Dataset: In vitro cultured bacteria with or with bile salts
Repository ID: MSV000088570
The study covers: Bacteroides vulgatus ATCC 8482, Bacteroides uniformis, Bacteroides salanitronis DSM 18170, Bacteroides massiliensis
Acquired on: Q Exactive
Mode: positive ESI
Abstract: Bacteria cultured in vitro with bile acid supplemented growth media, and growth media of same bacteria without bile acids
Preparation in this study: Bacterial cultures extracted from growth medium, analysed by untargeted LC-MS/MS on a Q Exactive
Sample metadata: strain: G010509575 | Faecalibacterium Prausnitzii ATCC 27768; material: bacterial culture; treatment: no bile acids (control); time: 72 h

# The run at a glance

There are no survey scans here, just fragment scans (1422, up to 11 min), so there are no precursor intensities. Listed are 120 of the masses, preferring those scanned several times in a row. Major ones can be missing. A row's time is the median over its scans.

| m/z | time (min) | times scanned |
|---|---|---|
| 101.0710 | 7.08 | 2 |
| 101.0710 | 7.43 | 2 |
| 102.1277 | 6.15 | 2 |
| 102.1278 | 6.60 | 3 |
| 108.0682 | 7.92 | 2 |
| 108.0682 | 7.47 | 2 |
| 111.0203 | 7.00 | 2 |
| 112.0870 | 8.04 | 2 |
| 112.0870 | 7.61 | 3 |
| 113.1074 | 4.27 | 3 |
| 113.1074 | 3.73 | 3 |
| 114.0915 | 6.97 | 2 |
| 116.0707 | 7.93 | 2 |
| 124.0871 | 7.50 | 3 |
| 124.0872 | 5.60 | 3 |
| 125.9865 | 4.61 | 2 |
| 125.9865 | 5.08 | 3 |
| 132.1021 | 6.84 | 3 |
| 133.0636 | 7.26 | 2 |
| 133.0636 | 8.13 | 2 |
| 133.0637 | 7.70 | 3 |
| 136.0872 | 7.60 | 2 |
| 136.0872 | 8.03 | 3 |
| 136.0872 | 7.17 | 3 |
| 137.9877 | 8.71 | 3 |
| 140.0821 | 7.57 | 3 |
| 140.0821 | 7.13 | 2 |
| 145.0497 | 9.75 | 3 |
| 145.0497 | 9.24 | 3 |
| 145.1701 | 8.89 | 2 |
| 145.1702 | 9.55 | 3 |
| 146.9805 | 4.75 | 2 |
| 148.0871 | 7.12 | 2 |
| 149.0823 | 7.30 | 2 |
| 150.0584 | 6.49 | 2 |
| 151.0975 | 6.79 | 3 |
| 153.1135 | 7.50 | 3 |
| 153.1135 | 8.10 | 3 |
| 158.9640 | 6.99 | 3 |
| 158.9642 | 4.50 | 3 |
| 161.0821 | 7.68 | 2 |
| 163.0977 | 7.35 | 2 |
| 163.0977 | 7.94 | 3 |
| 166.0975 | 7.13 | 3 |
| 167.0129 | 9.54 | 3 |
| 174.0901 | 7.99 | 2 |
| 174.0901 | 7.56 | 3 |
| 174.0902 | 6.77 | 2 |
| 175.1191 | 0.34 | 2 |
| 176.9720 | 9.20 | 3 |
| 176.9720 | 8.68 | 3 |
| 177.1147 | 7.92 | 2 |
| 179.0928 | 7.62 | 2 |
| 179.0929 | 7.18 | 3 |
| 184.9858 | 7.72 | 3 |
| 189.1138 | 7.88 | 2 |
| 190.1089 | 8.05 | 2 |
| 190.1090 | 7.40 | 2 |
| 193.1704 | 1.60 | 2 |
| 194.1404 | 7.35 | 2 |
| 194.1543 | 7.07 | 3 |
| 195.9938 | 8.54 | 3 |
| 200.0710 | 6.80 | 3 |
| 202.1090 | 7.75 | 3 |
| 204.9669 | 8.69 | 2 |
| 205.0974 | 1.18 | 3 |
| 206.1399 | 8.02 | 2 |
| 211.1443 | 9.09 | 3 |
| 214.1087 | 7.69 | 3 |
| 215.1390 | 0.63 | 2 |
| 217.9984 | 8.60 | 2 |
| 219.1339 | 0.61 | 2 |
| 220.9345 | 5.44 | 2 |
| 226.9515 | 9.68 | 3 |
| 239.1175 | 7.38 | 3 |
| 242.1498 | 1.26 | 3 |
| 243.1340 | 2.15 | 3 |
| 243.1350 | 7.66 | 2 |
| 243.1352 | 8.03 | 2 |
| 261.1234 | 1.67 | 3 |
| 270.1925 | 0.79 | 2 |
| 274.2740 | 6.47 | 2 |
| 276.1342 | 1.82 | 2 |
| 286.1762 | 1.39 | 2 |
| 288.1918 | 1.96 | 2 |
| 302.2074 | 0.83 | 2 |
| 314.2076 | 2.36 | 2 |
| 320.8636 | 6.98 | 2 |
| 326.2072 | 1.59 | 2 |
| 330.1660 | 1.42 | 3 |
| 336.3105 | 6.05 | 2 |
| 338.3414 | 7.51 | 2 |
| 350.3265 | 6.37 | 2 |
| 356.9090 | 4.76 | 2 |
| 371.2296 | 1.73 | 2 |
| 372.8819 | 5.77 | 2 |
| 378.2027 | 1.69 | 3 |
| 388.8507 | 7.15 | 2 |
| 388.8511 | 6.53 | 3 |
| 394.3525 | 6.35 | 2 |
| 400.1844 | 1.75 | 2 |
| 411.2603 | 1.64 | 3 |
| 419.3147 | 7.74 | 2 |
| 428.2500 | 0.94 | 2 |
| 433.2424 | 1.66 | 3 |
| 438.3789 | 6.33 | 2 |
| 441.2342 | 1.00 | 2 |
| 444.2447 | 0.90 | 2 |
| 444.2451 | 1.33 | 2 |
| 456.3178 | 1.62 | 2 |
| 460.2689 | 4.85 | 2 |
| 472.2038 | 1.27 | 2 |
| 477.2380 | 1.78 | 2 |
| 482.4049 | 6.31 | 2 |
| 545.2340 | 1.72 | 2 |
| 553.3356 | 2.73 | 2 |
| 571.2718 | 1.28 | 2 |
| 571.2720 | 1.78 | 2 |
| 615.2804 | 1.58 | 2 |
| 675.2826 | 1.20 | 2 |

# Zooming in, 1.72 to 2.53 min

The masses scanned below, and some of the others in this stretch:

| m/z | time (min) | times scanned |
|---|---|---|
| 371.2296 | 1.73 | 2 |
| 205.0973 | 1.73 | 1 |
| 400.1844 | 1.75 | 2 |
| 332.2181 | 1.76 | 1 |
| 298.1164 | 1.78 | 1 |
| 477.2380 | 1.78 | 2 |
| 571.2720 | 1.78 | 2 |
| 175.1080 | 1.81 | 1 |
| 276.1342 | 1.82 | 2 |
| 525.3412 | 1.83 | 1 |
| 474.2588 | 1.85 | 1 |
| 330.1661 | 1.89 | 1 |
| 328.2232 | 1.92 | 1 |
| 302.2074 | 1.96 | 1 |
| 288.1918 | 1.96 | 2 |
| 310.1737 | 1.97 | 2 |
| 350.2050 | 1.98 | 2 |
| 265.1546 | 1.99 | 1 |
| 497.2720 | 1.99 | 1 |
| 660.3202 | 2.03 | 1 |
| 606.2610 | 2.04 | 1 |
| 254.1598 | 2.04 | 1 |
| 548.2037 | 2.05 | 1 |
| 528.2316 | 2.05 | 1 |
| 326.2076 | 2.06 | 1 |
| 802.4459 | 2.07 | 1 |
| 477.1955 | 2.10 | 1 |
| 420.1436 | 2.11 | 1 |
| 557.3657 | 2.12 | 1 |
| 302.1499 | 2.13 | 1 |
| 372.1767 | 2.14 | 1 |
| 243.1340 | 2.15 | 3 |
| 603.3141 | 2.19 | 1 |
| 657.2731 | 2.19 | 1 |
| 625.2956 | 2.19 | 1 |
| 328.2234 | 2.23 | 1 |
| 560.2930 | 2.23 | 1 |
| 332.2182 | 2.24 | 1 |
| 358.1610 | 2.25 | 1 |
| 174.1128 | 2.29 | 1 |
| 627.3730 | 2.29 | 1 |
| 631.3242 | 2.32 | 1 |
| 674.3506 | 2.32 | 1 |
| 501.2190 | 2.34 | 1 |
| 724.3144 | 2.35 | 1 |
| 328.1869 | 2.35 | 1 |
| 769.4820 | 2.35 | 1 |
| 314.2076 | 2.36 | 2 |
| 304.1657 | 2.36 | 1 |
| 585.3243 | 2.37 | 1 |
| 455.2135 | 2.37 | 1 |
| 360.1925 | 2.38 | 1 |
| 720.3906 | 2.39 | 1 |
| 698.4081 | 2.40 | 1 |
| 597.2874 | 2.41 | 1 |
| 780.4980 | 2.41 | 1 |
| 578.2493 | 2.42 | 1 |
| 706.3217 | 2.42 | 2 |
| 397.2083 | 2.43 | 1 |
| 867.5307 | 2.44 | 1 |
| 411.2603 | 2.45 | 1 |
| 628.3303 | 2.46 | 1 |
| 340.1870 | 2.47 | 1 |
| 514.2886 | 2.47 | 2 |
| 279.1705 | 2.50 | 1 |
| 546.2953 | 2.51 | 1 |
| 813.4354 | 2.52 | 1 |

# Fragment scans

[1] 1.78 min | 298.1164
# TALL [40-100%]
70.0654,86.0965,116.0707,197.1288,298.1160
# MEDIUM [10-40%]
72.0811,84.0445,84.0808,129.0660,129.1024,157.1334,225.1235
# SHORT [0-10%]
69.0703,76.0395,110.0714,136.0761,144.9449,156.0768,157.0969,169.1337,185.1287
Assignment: The ion is C14H17N3NaO3+. Likely class: Carboxylic acids and derivatives. Another ion of the same compound would help confirm this.
Peaks: 298.1160 = C14H17N3NaO3+ precursor | 157.0969 = C7H13N2O2+ | 156.0768 = C6H10N3O2+ | 136.0761 = C8H10NO+ | 129.1024 = C6H13N2O+ | 129.0660 = C5H9N2O2+ | 116.0707 = C5H10NO2+ | 110.0714 = C5H8N3+ | 86.0965 = C5H12N+ | 84.0808 = C5H10N+ | 84.0445 = C4H6NO+ | 76.0395 = C2H6NO2+ | 72.0811 = C4H10N+ | 70.0654 = C4H8N+ | 69.0703 = C5H9+

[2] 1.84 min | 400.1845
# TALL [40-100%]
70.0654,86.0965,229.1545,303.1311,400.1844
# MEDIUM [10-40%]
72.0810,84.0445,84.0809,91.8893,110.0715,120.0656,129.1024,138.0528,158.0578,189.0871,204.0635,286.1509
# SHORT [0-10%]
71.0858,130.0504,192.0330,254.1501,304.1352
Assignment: [M+Na]+ of C19H27N3O5; a weak lead is Tyr-Val-Pro, CC(C)C(NC(=O)C(N)Cc1ccc(O)cc1)C(=O)N1CCCC1C(=O)O or something close to it.
Peaks: 400.1844 = C19H27N3NaO5+ precursor | 303.1311 = C14H20N2NaO4+ loss of C5H7NO | 254.1501 = C12H20N3O3+ | 229.1545 = C11H21N2O3+ | 204.0635 = C9H11NNaO3+ | 189.0871 = C7H13N2O4+ | 158.0578 = C8H9NNaO+ | 138.0528 = C5H9NNaO2+ | 130.0504 = C5H8NO3+ | 129.1024 = C6H13N2O+ | 120.0656 = C4H10NO3+ | 110.0715 = C5H8N3+ | 86.0965 = C5H12N+ | 84.0809 = C5H10N+ | 84.0445 = C4H6NO+ | 72.0810 = C4H10N+ | 71.0858 = C5H11+ | 70.0654 = C4H8N+

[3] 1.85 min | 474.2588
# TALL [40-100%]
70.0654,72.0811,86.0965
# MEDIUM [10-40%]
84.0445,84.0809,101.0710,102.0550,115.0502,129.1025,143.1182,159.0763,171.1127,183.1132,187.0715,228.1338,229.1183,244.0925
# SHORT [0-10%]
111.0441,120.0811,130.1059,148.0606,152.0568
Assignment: By mass alone: 171.1127 C8H15N2O2+, 159.0763 C6H11N2O3+, 148.0606 C5H10NO4+, 143.1182 C7H15N2O+, 129.1025 C6H13N2O+, 120.0811 C8H10N+, 115.0502 C4H7N2O2+, 111.0441 C6H7O2+, 102.0550 C4H8NO2+, 101.0710 C4H9N2O+, 86.0965 C5H12N+, 84.0809 C5H10N+, 84.0445 C4H6NO+, 72.0811 C4H10N+, 70.0654 C4H8N+.

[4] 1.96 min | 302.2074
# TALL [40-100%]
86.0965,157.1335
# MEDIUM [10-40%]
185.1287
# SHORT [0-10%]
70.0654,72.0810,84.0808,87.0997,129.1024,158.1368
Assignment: [M+H]+ of C14H27N3O4; a weak lead is Ala-Ile-Val, CCC(C)C(NC(=O)C(C)N)C(=O)NC(C(=O)O)C(C)C or something close to it.
Peaks: 185.1287 = C9H17N2O2+ | 157.1335 = C8H17N2O+ | 129.1024 = C6H13N2O+ | 86.0965 = C5H12N+ | 84.0808 = C5H10N+ | 72.0810 = C4H10N+ | 70.0654 = C4H8N+

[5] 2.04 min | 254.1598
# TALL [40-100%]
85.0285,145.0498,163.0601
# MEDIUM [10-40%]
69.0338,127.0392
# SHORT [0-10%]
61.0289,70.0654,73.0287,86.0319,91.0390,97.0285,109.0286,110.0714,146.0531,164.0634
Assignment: C10H24NO6+; most likely C10H20O6 as [M+NH4]+. No structure assigned. Much of the strong signal is not assigned to this ion.

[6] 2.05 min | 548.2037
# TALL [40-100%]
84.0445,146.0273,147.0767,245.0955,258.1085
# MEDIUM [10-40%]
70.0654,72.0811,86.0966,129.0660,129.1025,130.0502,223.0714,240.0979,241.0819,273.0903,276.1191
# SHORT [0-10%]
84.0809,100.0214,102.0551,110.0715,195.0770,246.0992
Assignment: Best ion formula, uncertain: C21H34N5O10S+.
Peaks: 276.1191 = C10H18N3O6+ | 258.1085 = C10H16N3O5+ | 241.0819 = C10H13N2O5+ | 240.0979 = C10H14N3O4+ | 223.0714 = C10H11N2O4+ | 195.0770 = C9H11N2O3+ | 147.0767 = C5H11N2O3+ | 146.0273 = C5H8NO2S+ | 130.0502 = C5H8NO3+ | 129.1025 = C6H13N2O+ | 129.0660 = C5H9N2O2+ | 110.0715 = C5H8N3+ | 102.0551 = C4H8NO2+ | 100.0214 = C4H6NS+ | 86.0966 = C5H12N+ | 84.0809 = C5H10N+ | 84.0445 = C4H6NO+ | 72.0811 = C4H10N+ | 70.0654 = C4H8N+

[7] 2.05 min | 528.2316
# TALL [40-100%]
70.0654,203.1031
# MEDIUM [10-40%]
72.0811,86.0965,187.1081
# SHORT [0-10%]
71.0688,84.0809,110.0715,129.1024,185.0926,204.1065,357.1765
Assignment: C22H34N5O10+; most likely C22H33N5O10 as [M+H]+. No structure assigned.
Chance of each structure for C22H33N5O10 [M+H]+: CC(C)C(NC(=O)C(CC(=O)O)NC(=O)C1CCC(=O)N1)C(=O)N1CCCC1C(=O)NC(CO)C(=O)O (in silico) 15% | other 85%
Peaks: 203.1031 = C8H15N2O4+ | 187.1081 = C8H15N2O3+ | 185.0926 = C8H13N2O3+ | 129.1024 = C6H13N2O+ | 110.0715 = C5H8N3+ | 86.0965 = C5H12N+ | 84.0809 = C5H10N+ | 72.0811 = C4H10N+ | 70.0654 = C4H8N+

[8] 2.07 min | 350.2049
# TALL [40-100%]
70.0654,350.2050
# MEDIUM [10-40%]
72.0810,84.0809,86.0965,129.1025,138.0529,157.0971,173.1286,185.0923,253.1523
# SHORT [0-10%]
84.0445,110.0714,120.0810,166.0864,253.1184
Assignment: C16H29N3NaO4+; most likely C16H29N3O4 as [M+Na]+. No structure assigned.
Peaks: 350.2050 = C16H29N3NaO4+ precursor | 253.1523 = C11H22N2NaO3+ loss of C5H7NO | 253.1184 = C12H17N2O4+ | 185.0923 = C8H13N2O3+ | 173.1286 = C8H17N2O2+ | 166.0864 = C9H12NO2+ | 157.0971 = C7H13N2O2+ | 138.0529 = C5H9NNaO2+ | 129.1025 = C6H13N2O+ | 120.0810 = C8H10N+ | 110.0714 = C5H8N3+ | 86.0965 = C5H12N+ | 84.0809 = C5H10N+ | 84.0445 = C4H6NO+ | 72.0810 = C4H10N+ | 70.0654 = C4H8N+

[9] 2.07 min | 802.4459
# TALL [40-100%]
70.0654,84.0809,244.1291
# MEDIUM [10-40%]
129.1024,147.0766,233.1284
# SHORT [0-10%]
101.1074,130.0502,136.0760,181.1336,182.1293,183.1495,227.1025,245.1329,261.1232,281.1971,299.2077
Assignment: Likely CC(NC(=O)C(N)CCCCN)C(=O)NC(C(=O)N1CCCC1C(=O)NC(Cc1ccc(O)cc1)C(=O)N1CCCC1C(=O)NC(CCC(N)=O)C(=O)O)C(C)C or a close isomer (C38H59N9O10, [M+H]+). Likely class: Carboxylic acids and derivatives.
Peaks: 299.2077 = C14H27N4O3+ | 281.1971 = C14H25N4O2+ | 261.1232 = C14H17N2O3+ | 244.1291 = C10H18N3O4+ | 233.1284 = C13H17N2O2+ | 227.1025 = C10H15N2O4+ | 183.1495 = C10H19N2O+ | 182.1293 = C9H16N3O+ | 181.1336 = C10H17N2O+ | 147.0766 = C5H11N2O3+ | 136.0760 = C8H10NO+ | 130.0502 = C5H8NO3+ | 129.1024 = C6H13N2O+ | 101.1074 = C5H13N2+ | 84.0809 = C5H10N+ | 70.0654 = C4H8N+

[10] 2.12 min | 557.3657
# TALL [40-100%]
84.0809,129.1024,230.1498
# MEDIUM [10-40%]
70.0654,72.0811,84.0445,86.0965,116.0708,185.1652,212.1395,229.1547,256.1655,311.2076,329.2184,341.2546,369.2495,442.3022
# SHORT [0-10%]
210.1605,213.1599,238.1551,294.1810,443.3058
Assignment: [M+H]+ of C26H48N6O7; a weak lead is CCC(C)C(NC(=O)C(NC(=O)C(CCCCN)NC(=O)C(N)C(C)O)C(C)C)C(=O)N1CCCC1C(=O)O or something close to it.
Chance of each structure for C26H48N6O7 [M+H]+: CCC(C)C(NC(=O)C(NC(=O)C(CCCCN)NC(=O)C(N)C(C)O)C(C)C)C(=O)N1CCCC1C(=O)O 14% | other 86%
Peaks: 442.3022 = C21H40N5O5+ | 369.2495 = C18H33N4O4+ | 341.2546 = C17H33N4O3+ | 329.2184 = C15H29N4O4+ | 294.1810 = C15H24N3O3+ | 256.1655 = C12H22N3O3+ | 238.1551 = C12H20N3O2+ | 230.1498 = C10H20N3O3+ | 229.1547 = C11H21N2O3+ | 213.1599 = C11H21N2O2+ | 212.1395 = C10H18N3O2+ | 210.1605 = C11H20N3O+ | 185.1652 = C10H21N2O+ | 129.1024 = C6H13N2O+ | 116.0708 = C5H10NO2+ | 86.0965 = C5H12N+ | 84.0809 = C5H10N+ | 84.0445 = C4H6NO+ | 72.0811 = C4H10N+ | 70.0654 = C4H8N+

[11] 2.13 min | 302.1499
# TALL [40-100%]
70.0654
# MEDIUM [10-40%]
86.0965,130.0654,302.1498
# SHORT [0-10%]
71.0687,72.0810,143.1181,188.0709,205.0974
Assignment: Likely prolyltryptophan, O=C(O)C(Cc1c[nH]c2ccccc12)NC(=O)C1CCCN1 or a close isomer (C16H19N3O3, [M+H]+).
Peaks: 302.1498 = C16H20N3O3+ precursor | 205.0974 = C11H13N2O2+ loss of C5H7NO | 188.0709 = C11H10NO2+ | 143.1181 = C7H15N2O+ | 130.0654 = C9H8N+ | 86.0965 = C5H12N+ | 72.0810 = C4H10N+ | 70.0654 = C4H8N+

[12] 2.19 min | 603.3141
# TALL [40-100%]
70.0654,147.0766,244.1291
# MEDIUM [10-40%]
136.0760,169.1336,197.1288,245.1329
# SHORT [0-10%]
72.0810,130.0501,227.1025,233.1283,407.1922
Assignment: Likely CC(C)C(N)C(=O)N1CCCC1C(=O)NC(Cc1ccc(O)cc1)C(=O)N1CCCC1C(=O)NC(CCC(N)=O)C(=O)O or a close isomer (C29H42N6O8, [M+H]+). Likely class: Polypeptides.
Peaks: 407.1922 = C19H27N4O6+ | 244.1291 = C10H18N3O4+ | 233.1283 = C13H17N2O2+ | 227.1025 = C10H15N2O4+ | 197.1288 = C10H17N2O2+ | 169.1336 = C9H17N2O+ | 147.0766 = C5H11N2O3+ | 136.0760 = C8H10NO+ | 130.0501 = C5H8NO3+ | 72.0810 = C4H10N+ | 70.0654 = C4H8N+

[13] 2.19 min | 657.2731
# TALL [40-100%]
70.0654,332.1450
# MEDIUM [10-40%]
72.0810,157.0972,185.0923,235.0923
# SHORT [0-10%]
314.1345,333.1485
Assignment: Best ion formula, uncertain: C27H41N6O13+.
Peaks: 332.1450 = C13H22N3O7+ | 314.1345 = C13H20N3O6+ | 235.0923 = C8H15N2O6+ | 185.0923 = C8H13N2O3+ | 157.0972 = C7H13N2O2+ | 72.0810 = C4H10N+ | 70.0654 = C4H8N+

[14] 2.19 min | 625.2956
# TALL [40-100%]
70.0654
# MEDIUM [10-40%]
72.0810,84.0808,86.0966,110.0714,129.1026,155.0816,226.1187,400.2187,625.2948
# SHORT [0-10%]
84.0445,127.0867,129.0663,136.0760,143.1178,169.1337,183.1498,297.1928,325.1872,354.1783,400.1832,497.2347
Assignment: Appears at about the same time as scan 12, and the two masses fit one molecule, C29H42N6O8, as [M+H]+ there and [M+Na]+ here. Likely CC(C)C(N)C(=O)N1CCCC1C(=O)NC(Cc1ccc(O)cc1)C(=O)N1CCCC1C(=O)NC(CCC(N)=O)C(=O)O or a close isomer (C29H42N6O8, [M+Na]+). Another ion of the same compound would help confirm this.
Peaks: 625.2948 = C29H42N6NaO8+ precursor | 400.2187 = C17H30N5O6+ | 400.1832 = C16H26N5O7+ | 325.1872 = C15H25N4O4+ | 297.1928 = C14H25N4O3+ | 226.1187 = C10H16N3O3+ | 183.1498 = C10H19N2O+ | 169.1337 = C9H17N2O+ | 155.0816 = C7H11N2O2+ | 143.1178 = C7H15N2O+ | 136.0760 = C8H10NO+ | 129.1026 = C6H13N2O+ | 129.0663 = C5H9N2O2+ | 127.0867 = C6H11N2O+ | 110.0714 = C5H8N3+ | 86.0966 = C5H12N+ | 84.0808 = C5H10N+ | 84.0445 = C4H6NO+ | 72.0810 = C4H10N+ | 70.0654 = C4H8N+

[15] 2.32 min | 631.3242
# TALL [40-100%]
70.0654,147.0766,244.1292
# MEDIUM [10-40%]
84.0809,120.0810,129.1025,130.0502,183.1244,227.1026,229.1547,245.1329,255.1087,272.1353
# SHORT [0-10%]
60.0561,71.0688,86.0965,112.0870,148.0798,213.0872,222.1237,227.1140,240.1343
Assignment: C26H47N8O8S+; most likely C26H46N8O8S as [M+H]+. No structure assigned. This scan alone may not settle the call.
Peaks: 272.1353 = C10H18N5O4+ | 255.1087 = C10H15N4O4+ | 244.1292 = C10H18N3O4+ | 240.1343 = C11H18N3O3+ | 229.1547 = C11H21N2O3+ | 227.1140 = C9H15N4O3+ | 222.1237 = C11H16N3O2+ | 183.1244 = C8H15N4O+ | 147.0766 = C5H11N2O3+ | 130.0502 = C5H8NO3+ | 129.1025 = C6H13N2O+ | 120.0810 = C8H10N+ | 112.0870 = C5H10N3+ | 86.0965 = C5H12N+ | 84.0809 = C5H10N+ | 70.0654 = C4H8N+

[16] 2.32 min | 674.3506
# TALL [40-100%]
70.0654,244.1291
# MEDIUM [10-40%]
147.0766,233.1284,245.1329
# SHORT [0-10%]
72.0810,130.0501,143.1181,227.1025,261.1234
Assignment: [M+H]+ of C32H47N7O9; a weak lead is CC(N)C(=O)NC(C(=O)N1CCCC1C(=O)NC(Cc1ccc(O)cc1)C(=O)N1CCCC1C(=O)NC(CCC(N)=O)C(=O)O)C(C)C or something close to it.
Peaks: 261.1234 = C14H17N2O3+ | 244.1291 = C10H18N3O4+ | 233.1284 = C13H17N2O2+ | 227.1025 = C10H15N2O4+ | 147.0766 = C5H11N2O3+ | 143.1181 = C7H15N2O+ | 130.0501 = C5H8NO3+ | 72.0810 = C4H10N+ | 70.0654 = C4H8N+

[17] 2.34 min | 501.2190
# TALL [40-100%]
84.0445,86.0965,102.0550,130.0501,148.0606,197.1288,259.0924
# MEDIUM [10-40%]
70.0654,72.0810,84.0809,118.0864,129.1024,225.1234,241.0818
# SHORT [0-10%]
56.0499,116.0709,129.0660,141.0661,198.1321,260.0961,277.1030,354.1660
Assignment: C21H33N4O10+; most likely C21H32N4O10 as [M+H]+. No structure assigned.
Chance of each structure for C21H32N4O10 [M+H]+: CC(C)CC(NC(=O)C1CCC(=O)N1)C(=O)NC(CCC(=O)O)C(=O)NC(CCC(=O)O)C(=O)O (in silico) 13% | CCC(C)C(NC(=O)C1CCC(=O)N1)C(=O)NC(CCC(=O)O)C(=O)NC(CCC(=O)O)C(=O)O (in silico) 5% | other 82%
Peaks: 354.1660 = C16H24N3O6+ | 277.1030 = C10H17N2O7+ | 259.0924 = C10H15N2O6+ | 241.0818 = C10H13N2O5+ | 225.1234 = C11H17N2O3+ | 197.1288 = C10H17N2O2+ | 148.0606 = C5H10NO4+ | 141.0661 = C6H9N2O2+ | 130.0501 = C5H8NO3+ | 129.1024 = C6H13N2O+ | 129.0660 = C5H9N2O2+ | 118.0864 = C5H12NO2+ | 116.0709 = C5H10NO2+ | 102.0550 = C4H8NO2+ | 86.0965 = C5H12N+ | 84.0809 = C5H10N+ | 84.0445 = C4H6NO+ | 72.0810 = C4H10N+ | 70.0654 = C4H8N+ | 56.0499 = C3H6N+

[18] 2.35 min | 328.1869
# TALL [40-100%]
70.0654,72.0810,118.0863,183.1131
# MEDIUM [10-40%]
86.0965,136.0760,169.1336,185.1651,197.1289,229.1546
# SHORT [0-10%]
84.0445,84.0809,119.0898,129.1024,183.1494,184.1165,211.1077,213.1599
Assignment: C15H26N3O5+; most likely C15H25N3O5 as [M+H]+. No structure assigned.
Chance of each structure: CC(C)C(NC(=O)C(NC(=O)C1CCC(=O)N1)C(C)C)C(=O)O as [M+H]+ (in silico) 16% | Glu-Val-Val, CC(C)C(NC(=O)C(NC(=O)C(N)CCC(=O)O)C(C)C)C(=O)O as [M+H-H2O]+ 10% | other 74%
Peaks: 229.1546 = C11H21N2O3+ loss of C4H5NO2 | 213.1599 = C11H21N2O2+ | 211.1077 = C10H15N2O3+ | 197.1289 = C10H17N2O2+ | 185.1651 = C10H21N2O+ | 183.1494 = C10H19N2O+ | 183.1131 = C9H15N2O2+ | 169.1336 = C9H17N2O+ | 136.0760 = C8H10NO+ | 129.1024 = C6H13N2O+ | 118.0863 = C5H12NO2+ | 86.0965 = C5H12N+ | 84.0809 = C5H10N+ | 84.0445 = C4H6NO+ | 72.0810 = C4H10N+ | 70.0654 = C4H8N+

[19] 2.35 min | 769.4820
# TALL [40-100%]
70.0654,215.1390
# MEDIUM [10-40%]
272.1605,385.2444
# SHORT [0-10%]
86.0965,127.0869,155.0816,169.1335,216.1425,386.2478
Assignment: Best ion formula, uncertain: C36H65N8O10+.
Chance of each structure for C18H32N4O5 [2M+H]+: CC(C)CC(N)C(=O)NCC(=O)N1CCCC1C(=O)NC(C(=O)O)C(C)C (in silico) 15% | other 85%
Peaks: 272.1605 = C12H22N3O4+ | 215.1390 = C10H19N2O3+ | 169.1335 = C9H17N2O+ | 155.0816 = C7H11N2O2+ | 127.0869 = C6H11N2O+ | 86.0965 = C5H12N+ | 70.0654 = C4H8N+

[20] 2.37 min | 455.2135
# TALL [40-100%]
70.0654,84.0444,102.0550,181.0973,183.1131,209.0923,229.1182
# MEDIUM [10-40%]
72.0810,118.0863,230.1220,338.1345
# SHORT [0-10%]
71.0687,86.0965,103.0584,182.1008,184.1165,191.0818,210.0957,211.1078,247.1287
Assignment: C20H31N4O8+; most likely C20H30N4O8 as [M+H]+. No structure assigned.
Chance of each structure for C20H32N4O9 [M+H-H2O]+: CC(C)C(NC(=O)C(CCC(=O)O)NC(=O)C1CCCN1C(=O)C(N)CCC(=O)O)C(=O)O (in silico) 10% | other 90%
Peaks: 338.1345 = C15H20N3O6+ | 247.1287 = C10H19N2O5+ | 229.1182 = C10H17N2O4+ | 211.1078 = C10H15N2O3+ | 209.0923 = C10H13N2O3+ | 191.0818 = C10H11N2O2+ | 183.1131 = C9H15N2O2+ | 181.0973 = C9H13N2O2+ | 118.0863 = C5H12NO2+ | 102.0550 = C4H8NO2+ | 86.0965 = C5H12N+ | 84.0444 = C4H6NO+ | 72.0810 = C4H10N+ | 70.0654 = C4H8N+

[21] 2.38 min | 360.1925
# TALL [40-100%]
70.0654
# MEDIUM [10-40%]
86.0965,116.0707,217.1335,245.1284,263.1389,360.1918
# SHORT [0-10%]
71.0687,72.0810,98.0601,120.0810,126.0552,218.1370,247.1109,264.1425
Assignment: Likely Pro-Phe-Pro, O=C(NC(Cc1ccccc1)C(=O)N1CCCC1C(=O)O)C1CCCN1 or a close isomer (C19H25N3O4, [M+H]+). Likely class: Polypeptides.
Peaks: 360.1918 = C19H26N3O4+ precursor | 263.1389 = C14H19N2O3+ loss of C5H7NO | 245.1284 = C14H17N2O2+ | 217.1335 = C13H17N2O+ | 126.0552 = C6H8NO2+ | 120.0810 = C8H10N+ | 116.0707 = C5H10NO2+ | 98.0601 = C5H8NO+ | 86.0965 = C5H12N+ | 72.0810 = C4H10N+ | 70.0654 = C4H8N+

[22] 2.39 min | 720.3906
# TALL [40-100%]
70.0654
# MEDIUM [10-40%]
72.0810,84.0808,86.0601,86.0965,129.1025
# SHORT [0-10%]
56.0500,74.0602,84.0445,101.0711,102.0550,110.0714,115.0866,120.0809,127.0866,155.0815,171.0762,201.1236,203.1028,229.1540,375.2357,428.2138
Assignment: By mass alone: 171.0762 C7H11N2O3+, 129.1025 C6H13N2O+, 127.0866 C6H11N2O+, 120.0809 C8H10N+, 110.0714 C5H8N3+, 102.0550 C4H8NO2+, 101.0711 C4H9N2O+, 86.0965 C5H12N+, 86.0601 C4H8NO+, 84.0808 C5H10N+, 84.0445 C4H6NO+, 72.0810 C4H10N+, 70.0654 C4H8N+, 56.0500 C3H6N+.

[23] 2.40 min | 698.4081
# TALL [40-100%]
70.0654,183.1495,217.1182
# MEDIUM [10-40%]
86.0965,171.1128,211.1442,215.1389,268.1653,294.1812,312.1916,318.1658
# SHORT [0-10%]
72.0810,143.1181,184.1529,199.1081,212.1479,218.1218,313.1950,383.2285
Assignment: C32H56N7O10+; most likely C32H55N7O10 as [M+H]+. No structure assigned.
Peaks: 318.1658 = C13H24N3O6+ | 312.1916 = C15H26N3O4+ | 294.1812 = C15H24N3O3+ | 268.1653 = C13H22N3O3+ | 217.1182 = C9H17N2O4+ | 215.1389 = C10H19N2O3+ | 211.1442 = C11H19N2O2+ | 199.1081 = C9H15N2O3+ | 183.1495 = C10H19N2O+ | 171.1128 = C8H15N2O2+ | 143.1181 = C7H15N2O+ | 86.0965 = C5H12N+ | 72.0810 = C4H10N+ | 70.0654 = C4H8N+

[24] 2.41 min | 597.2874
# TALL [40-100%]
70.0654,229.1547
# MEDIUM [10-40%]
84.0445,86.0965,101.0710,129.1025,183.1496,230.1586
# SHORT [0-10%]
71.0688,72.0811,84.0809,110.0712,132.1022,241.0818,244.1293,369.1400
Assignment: C26H41N6O10+; most likely C26H40N6O10 as [M+H]+. No structure assigned.
Peaks: 369.1400 = C15H21N4O7+ | 244.1293 = C10H18N3O4+ | 241.0818 = C10H13N2O5+ | 229.1547 = C11H21N2O3+ | 183.1496 = C10H19N2O+ | 132.1022 = C6H14NO2+ | 129.1025 = C6H13N2O+ | 110.0712 = C5H8N3+ | 101.0710 = C4H9N2O+ | 86.0965 = C5H12N+ | 84.0809 = C5H10N+ | 84.0445 = C4H6NO+ | 72.0811 = C4H10N+ | 70.0654 = C4H8N+

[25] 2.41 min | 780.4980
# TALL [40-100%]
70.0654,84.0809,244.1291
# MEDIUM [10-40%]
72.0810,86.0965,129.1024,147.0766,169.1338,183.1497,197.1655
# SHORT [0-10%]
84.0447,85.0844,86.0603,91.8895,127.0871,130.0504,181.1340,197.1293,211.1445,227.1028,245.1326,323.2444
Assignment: By mass alone: 169.1338 C9H17N2O+, 147.0766 C5H11N2O3+, 129.1024 C6H13N2O+, 127.0871 C6H11N2O+, 86.0965 C5H12N+, 86.0603 C4H8NO+, 84.0809 C5H10N+, 72.0810 C4H10N+, 70.0654 C4H8N+.

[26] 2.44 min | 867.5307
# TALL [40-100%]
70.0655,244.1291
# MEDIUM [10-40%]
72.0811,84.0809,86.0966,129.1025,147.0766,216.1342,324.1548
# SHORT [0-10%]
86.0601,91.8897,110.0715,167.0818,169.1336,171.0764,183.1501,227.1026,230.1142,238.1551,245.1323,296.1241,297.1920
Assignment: By mass alone: 171.0764 C7H11N2O3+, 169.1336 C9H17N2O+, 147.0766 C5H11N2O3+, 129.1025 C6H13N2O+, 110.0715 C5H8N3+, 86.0966 C5H12N+, 84.0809 C5H10N+, 72.0811 C4H10N+, 70.0655 C4H8N+.

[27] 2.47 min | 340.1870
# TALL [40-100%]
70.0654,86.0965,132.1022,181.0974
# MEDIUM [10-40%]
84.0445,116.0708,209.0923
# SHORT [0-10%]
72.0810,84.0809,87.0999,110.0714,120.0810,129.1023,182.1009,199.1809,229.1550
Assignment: [M+H]+ of C16H25N3O5; a weak lead is CCC(C)C(NC(=O)C1CCC(=O)N1)C(=O)N1CCCC1C(=O)O or something close to it.
Chance of each structure for C16H25N3O5 [M+H]+: CCC(C)C(NC(=O)C1CCC(=O)N1)C(=O)N1CCCC1C(=O)O 6% | CC(C)CC(NC(=O)C1CCCN1C(=O)C1CCC(=O)N1)C(=O)O (in silico) 3% | CCC(C)C(NC(=O)C1CCCN1C(=O)C1CCC(=O)N1)C(=O)O (in silico) 3% | other 88%
Peaks: 229.1550 = C11H21N2O3+ | 209.0923 = C10H13N2O3+ | 199.1809 = C11H23N2O+ | 181.0974 = C9H13N2O2+ | 132.1022 = C6H14NO2+ | 129.1023 = C6H13N2O+ | 120.0810 = C8H10N+ | 116.0708 = C5H10NO2+ | 110.0714 = C5H8N3+ | 86.0965 = C5H12N+ | 84.0809 = C5H10N+ | 84.0445 = C4H6NO+ | 72.0810 = C4H10N+ | 70.0654 = C4H8N+

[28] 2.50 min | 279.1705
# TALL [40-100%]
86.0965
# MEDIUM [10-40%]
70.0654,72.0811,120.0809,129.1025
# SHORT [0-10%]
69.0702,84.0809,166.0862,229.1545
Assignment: Level 3: C15H22N2O3 | [M+H]+ | H-Leu-Phe-OH or isomer | C(=O)(O)C(Cc1ccccc1)NC(=O)C(N)CC(C)C.
Peaks: 166.0862 = C9H12NO2+ | 129.1025 = C6H13N2O+ | 120.0809 = C8H10N+ | 86.0965 = C5H12N+ | 84.0809 = C5H10N+ | 72.0811 = C4H10N+ | 70.0654 = C4H8N+ | 69.0702 = C5H9+

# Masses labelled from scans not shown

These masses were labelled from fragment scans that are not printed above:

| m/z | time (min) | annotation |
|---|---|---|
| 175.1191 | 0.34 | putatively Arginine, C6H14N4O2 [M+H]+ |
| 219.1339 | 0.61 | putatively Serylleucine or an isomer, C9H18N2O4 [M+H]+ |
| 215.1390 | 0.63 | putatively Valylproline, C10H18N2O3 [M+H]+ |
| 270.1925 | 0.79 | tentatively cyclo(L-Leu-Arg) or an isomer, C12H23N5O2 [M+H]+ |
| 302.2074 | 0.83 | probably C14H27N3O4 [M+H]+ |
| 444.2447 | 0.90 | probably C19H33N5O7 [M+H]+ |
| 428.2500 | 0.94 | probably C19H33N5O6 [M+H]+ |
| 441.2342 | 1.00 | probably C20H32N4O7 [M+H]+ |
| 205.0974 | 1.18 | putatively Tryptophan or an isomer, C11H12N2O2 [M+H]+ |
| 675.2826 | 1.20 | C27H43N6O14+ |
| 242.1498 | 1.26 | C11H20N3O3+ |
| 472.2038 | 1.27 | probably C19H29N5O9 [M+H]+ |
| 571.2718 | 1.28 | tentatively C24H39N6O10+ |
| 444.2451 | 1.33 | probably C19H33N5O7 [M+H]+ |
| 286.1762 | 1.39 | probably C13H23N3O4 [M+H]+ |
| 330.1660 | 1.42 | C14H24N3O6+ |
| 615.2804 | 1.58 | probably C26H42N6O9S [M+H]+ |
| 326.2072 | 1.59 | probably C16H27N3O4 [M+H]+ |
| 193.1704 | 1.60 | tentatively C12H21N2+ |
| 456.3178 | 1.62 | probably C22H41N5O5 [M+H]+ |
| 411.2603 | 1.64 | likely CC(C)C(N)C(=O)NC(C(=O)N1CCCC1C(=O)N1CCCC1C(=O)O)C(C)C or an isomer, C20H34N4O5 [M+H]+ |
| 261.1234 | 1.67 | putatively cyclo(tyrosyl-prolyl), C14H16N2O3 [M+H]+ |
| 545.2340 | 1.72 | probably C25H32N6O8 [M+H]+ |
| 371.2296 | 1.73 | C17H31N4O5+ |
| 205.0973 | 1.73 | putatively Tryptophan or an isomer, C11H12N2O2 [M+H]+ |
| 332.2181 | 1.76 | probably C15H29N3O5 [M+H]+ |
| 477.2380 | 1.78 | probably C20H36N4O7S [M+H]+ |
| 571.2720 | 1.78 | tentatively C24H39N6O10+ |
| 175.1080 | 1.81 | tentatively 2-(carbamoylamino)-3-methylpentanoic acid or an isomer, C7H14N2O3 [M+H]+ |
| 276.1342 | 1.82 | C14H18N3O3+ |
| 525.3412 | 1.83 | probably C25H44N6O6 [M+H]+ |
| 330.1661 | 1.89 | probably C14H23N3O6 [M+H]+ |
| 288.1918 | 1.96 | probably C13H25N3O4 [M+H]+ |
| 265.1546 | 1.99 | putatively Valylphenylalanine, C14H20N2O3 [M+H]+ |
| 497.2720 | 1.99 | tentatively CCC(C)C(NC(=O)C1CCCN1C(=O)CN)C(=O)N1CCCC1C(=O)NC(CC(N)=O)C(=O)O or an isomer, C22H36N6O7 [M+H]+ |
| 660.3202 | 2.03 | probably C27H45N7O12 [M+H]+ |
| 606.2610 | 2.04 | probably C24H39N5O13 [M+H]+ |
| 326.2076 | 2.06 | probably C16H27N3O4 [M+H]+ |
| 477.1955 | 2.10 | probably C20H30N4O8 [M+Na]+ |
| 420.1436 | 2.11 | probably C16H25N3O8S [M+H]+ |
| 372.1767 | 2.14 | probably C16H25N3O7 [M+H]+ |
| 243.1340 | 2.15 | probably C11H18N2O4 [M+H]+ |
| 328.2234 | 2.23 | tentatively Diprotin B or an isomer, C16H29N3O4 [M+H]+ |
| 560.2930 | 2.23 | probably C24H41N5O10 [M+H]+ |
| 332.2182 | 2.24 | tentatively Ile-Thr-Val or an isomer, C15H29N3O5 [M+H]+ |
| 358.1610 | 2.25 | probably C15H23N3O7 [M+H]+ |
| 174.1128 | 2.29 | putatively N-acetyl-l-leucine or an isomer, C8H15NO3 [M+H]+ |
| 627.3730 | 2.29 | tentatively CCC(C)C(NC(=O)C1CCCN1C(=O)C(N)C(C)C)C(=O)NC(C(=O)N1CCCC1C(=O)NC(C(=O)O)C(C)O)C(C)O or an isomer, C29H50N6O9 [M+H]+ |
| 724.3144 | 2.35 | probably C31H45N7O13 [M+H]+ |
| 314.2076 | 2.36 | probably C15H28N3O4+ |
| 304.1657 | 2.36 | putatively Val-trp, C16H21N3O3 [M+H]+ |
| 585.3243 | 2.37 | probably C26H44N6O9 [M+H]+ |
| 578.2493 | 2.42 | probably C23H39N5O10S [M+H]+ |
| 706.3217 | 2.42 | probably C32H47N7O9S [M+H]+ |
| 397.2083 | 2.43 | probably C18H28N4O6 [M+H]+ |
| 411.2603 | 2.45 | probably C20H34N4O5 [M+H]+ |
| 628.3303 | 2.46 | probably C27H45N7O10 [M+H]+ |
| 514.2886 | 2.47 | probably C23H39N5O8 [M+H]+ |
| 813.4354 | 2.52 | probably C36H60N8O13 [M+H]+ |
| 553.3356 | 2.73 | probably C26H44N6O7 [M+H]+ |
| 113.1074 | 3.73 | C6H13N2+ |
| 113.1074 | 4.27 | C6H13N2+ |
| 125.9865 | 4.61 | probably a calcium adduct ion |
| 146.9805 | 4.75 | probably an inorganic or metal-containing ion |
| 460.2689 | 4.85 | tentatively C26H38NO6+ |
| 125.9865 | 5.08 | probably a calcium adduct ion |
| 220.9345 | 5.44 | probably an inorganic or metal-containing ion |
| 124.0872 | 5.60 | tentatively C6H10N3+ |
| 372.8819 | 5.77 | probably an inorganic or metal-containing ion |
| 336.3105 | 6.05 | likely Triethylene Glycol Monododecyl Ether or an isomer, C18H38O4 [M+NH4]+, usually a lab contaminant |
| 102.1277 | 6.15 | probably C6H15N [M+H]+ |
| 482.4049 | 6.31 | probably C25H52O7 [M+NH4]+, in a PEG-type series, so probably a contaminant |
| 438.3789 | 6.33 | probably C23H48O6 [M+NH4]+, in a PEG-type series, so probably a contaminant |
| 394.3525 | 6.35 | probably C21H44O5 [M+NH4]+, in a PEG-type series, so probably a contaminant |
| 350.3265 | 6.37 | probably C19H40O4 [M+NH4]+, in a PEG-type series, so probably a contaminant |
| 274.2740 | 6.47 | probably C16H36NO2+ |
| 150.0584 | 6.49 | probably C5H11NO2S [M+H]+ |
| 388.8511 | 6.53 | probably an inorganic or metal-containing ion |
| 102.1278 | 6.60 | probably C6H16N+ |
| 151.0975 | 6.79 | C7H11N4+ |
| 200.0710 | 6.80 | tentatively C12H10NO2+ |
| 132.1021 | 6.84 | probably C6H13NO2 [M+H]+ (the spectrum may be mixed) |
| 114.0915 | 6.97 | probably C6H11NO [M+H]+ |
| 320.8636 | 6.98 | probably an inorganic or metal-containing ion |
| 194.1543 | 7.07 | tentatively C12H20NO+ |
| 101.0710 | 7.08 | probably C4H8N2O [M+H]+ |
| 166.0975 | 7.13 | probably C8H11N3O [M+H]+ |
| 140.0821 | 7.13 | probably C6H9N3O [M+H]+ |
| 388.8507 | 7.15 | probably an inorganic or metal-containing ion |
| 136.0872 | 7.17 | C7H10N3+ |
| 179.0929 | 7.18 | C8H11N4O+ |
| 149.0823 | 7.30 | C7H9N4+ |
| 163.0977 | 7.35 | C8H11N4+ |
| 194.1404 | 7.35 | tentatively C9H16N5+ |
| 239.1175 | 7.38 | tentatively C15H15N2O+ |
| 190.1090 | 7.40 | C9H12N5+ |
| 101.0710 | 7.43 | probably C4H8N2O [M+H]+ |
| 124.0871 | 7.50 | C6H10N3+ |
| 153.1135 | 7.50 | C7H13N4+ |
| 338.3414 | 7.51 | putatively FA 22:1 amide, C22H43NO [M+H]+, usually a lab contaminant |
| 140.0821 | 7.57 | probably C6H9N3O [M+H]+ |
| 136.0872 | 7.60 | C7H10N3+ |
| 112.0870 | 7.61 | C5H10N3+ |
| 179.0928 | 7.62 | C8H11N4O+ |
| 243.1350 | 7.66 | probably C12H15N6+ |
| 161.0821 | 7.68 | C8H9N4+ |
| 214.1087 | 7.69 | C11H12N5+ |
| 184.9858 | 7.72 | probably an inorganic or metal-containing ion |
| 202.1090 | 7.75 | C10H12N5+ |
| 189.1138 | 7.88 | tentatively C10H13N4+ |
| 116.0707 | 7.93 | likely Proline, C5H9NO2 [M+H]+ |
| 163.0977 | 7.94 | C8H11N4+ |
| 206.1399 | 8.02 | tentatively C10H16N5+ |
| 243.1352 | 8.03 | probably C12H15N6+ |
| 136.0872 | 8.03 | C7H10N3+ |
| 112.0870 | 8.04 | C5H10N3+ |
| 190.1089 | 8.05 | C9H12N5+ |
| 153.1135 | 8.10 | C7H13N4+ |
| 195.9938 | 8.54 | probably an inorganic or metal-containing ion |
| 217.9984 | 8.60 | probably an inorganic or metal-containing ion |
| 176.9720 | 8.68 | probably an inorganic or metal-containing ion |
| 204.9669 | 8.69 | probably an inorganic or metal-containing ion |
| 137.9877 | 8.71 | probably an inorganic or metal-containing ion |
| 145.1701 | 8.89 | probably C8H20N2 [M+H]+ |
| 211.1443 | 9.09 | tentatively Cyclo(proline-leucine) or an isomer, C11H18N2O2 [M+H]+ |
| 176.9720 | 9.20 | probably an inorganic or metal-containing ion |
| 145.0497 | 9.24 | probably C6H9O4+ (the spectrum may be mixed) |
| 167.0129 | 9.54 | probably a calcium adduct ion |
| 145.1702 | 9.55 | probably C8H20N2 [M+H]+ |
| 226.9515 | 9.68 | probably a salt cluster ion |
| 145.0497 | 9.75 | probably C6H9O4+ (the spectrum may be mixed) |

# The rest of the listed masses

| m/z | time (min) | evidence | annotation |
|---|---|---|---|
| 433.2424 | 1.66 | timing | probably [M+Na]+ of the molecule that gives 411.2603 (C20H34N4O5) |
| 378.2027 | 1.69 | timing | probably [M+H]+ of the molecule that gives 400.1844 (tentatively Tyr-Val-Pro or an isomer) |
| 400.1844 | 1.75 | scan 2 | tentatively Tyr-Val-Pro or an isomer, C19H27N3O5 [M+Na]+ |
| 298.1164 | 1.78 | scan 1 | probably C14H17N3NaO3+ |
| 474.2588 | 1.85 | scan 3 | unlabelled |
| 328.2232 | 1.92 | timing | probably [M+H]+ of the molecule that gives 350.2050 (C16H29N3O4) |
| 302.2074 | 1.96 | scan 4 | tentatively Ala-Ile-Val or an isomer, C14H27N3O4 [M+H]+ |
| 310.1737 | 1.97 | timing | probably [M+Na]+ of the molecule that gives 288.1918 (C13H25N3O4) |
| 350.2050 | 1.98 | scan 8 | probably C16H29N3O4 [M+Na]+ |
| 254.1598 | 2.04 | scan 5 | probably C10H20O6 [M+NH4]+ (the spectrum may be mixed) |
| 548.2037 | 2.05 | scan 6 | tentatively C21H34N5O10S+ |
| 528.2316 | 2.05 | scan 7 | probably C22H33N5O10 [M+H]+ |
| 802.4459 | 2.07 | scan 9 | likely CC(NC(=O)C(N)CCCCN)C(=O)NC(C(=O)N1CCCC1C(=O)NC(Cc1ccc(O)cc1)C(=O)N1CCCC1C(=O)NC(CCC(N)=O)C(=O)O)C(C)C or an isomer, C38H59N9O10 [M+H]+ |
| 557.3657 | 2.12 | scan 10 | tentatively CCC(C)C(NC(=O)C(NC(=O)C(CCCCN)NC(=O)C(N)C(C)O)C(C)C)C(=O)N1CCCC1C(=O)O or an isomer, C26H48N6O7 [M+H]+ |
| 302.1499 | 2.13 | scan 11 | likely prolyltryptophan or an isomer, C16H19N3O3 [M+H]+ |
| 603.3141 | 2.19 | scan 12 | likely CC(C)C(N)C(=O)N1CCCC1C(=O)NC(Cc1ccc(O)cc1)C(=O)N1CCCC1C(=O)NC(CCC(N)=O)C(=O)O or an isomer, C29H42N6O8 [M+H]+ |
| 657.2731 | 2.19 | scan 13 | tentatively C27H41N6O13+ |
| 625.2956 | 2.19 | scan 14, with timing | probably [M+Na]+ of the molecule that gives 603.3141 (C29H42N6O8) |
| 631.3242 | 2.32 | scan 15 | probably C26H46N8O8S [M+H]+ |
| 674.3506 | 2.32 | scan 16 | tentatively CC(N)C(=O)NC(C(=O)N1CCCC1C(=O)NC(Cc1ccc(O)cc1)C(=O)N1CCCC1C(=O)NC(CCC(N)=O)C(=O)O)C(C)C or an isomer, C32H47N7O9 [M+H]+ |
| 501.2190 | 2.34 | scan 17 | probably C21H32N4O10 [M+H]+ |
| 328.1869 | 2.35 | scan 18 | probably C15H25N3O5 [M+H]+ |
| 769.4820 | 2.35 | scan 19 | tentatively C36H65N8O10+ |
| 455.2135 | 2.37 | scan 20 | probably C20H30N4O8 [M+H]+ |
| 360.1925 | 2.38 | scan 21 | likely Pro-Phe-Pro or an isomer, C19H25N3O4 [M+H]+ |
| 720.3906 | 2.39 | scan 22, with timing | probably [M+Na]+ of the molecule that gives 698.4081 (C32H55N7O10) |
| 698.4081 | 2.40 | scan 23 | probably C32H55N7O10 [M+H]+ |
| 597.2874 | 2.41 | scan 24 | probably C26H40N6O10 [M+H]+ |
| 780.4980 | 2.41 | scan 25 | unlabelled |
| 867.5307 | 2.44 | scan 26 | unlabelled |
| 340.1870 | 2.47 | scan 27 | tentatively CCC(C)C(NC(=O)C1CCC(=O)N1)C(=O)N1CCCC1C(=O)O or an isomer, C16H25N3O5 [M+H]+ |
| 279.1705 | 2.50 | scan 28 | tentatively H-Leu-Phe-OH or an isomer, C15H22N2O3 [M+H]+ |
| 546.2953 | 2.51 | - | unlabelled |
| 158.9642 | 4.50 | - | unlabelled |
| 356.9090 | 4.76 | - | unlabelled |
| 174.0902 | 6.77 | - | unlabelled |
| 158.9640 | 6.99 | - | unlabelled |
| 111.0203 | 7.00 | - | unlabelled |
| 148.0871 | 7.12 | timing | probably [M+H-H2O]+ of the molecule that gives 166.0975 (C8H11N3O) |
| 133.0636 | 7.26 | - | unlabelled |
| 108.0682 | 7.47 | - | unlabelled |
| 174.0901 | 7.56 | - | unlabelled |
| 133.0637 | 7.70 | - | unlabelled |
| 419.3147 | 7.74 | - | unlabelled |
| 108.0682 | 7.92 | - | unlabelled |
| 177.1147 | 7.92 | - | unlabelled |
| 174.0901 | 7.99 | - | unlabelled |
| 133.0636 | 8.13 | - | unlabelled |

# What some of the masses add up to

- At 1.64 min, 2 masses probably come from one molecule, likely CC(C)C(N)C(=O)NC(C(=O)N1CCCC1C(=O)N1CCCC1C(=O)O)C(C)C or an isomer (C20H34N4O5): 411.2603 [M+H]+ and 433.2424 [M+Na]+.
- At 1.75 min, 2 masses probably come from one molecule, tentatively Tyr-Val-Pro or an isomer (C19H27N3O5): 400.1844 [M+Na]+ and 378.2027 [M+H]+.
- At 1.96 min, 2 masses probably come from one molecule, C13H25N3O4: 288.1918 [M+H]+ and 310.1737 [M+Na]+.
- At 1.98 min, 2 masses probably come from one molecule, C16H29N3O4: 350.2050 [M+Na]+ and 328.2232 [M+H]+.
- At 2.19 min, 2 masses probably come from one molecule, likely CC(C)C(N)C(=O)N1CCCC1C(=O)NC(Cc1ccc(O)cc1)C(=O)N1CCCC1C(=O)NC(CCC(N)=O)C(=O)O or an isomer (C29H42N6O8): 603.3141 [M+H]+ and 625.2956 [M+Na]+.
- At 2.40 min, 2 masses probably come from one molecule, C32H55N7O10: 698.4081 [M+H]+ and 720.3906 [M+Na]+.
- At 7.13 min, 2 masses probably come from one molecule, C8H11N3O: 166.0975 [M+H]+ and 148.0871 [M+H-H2O]+.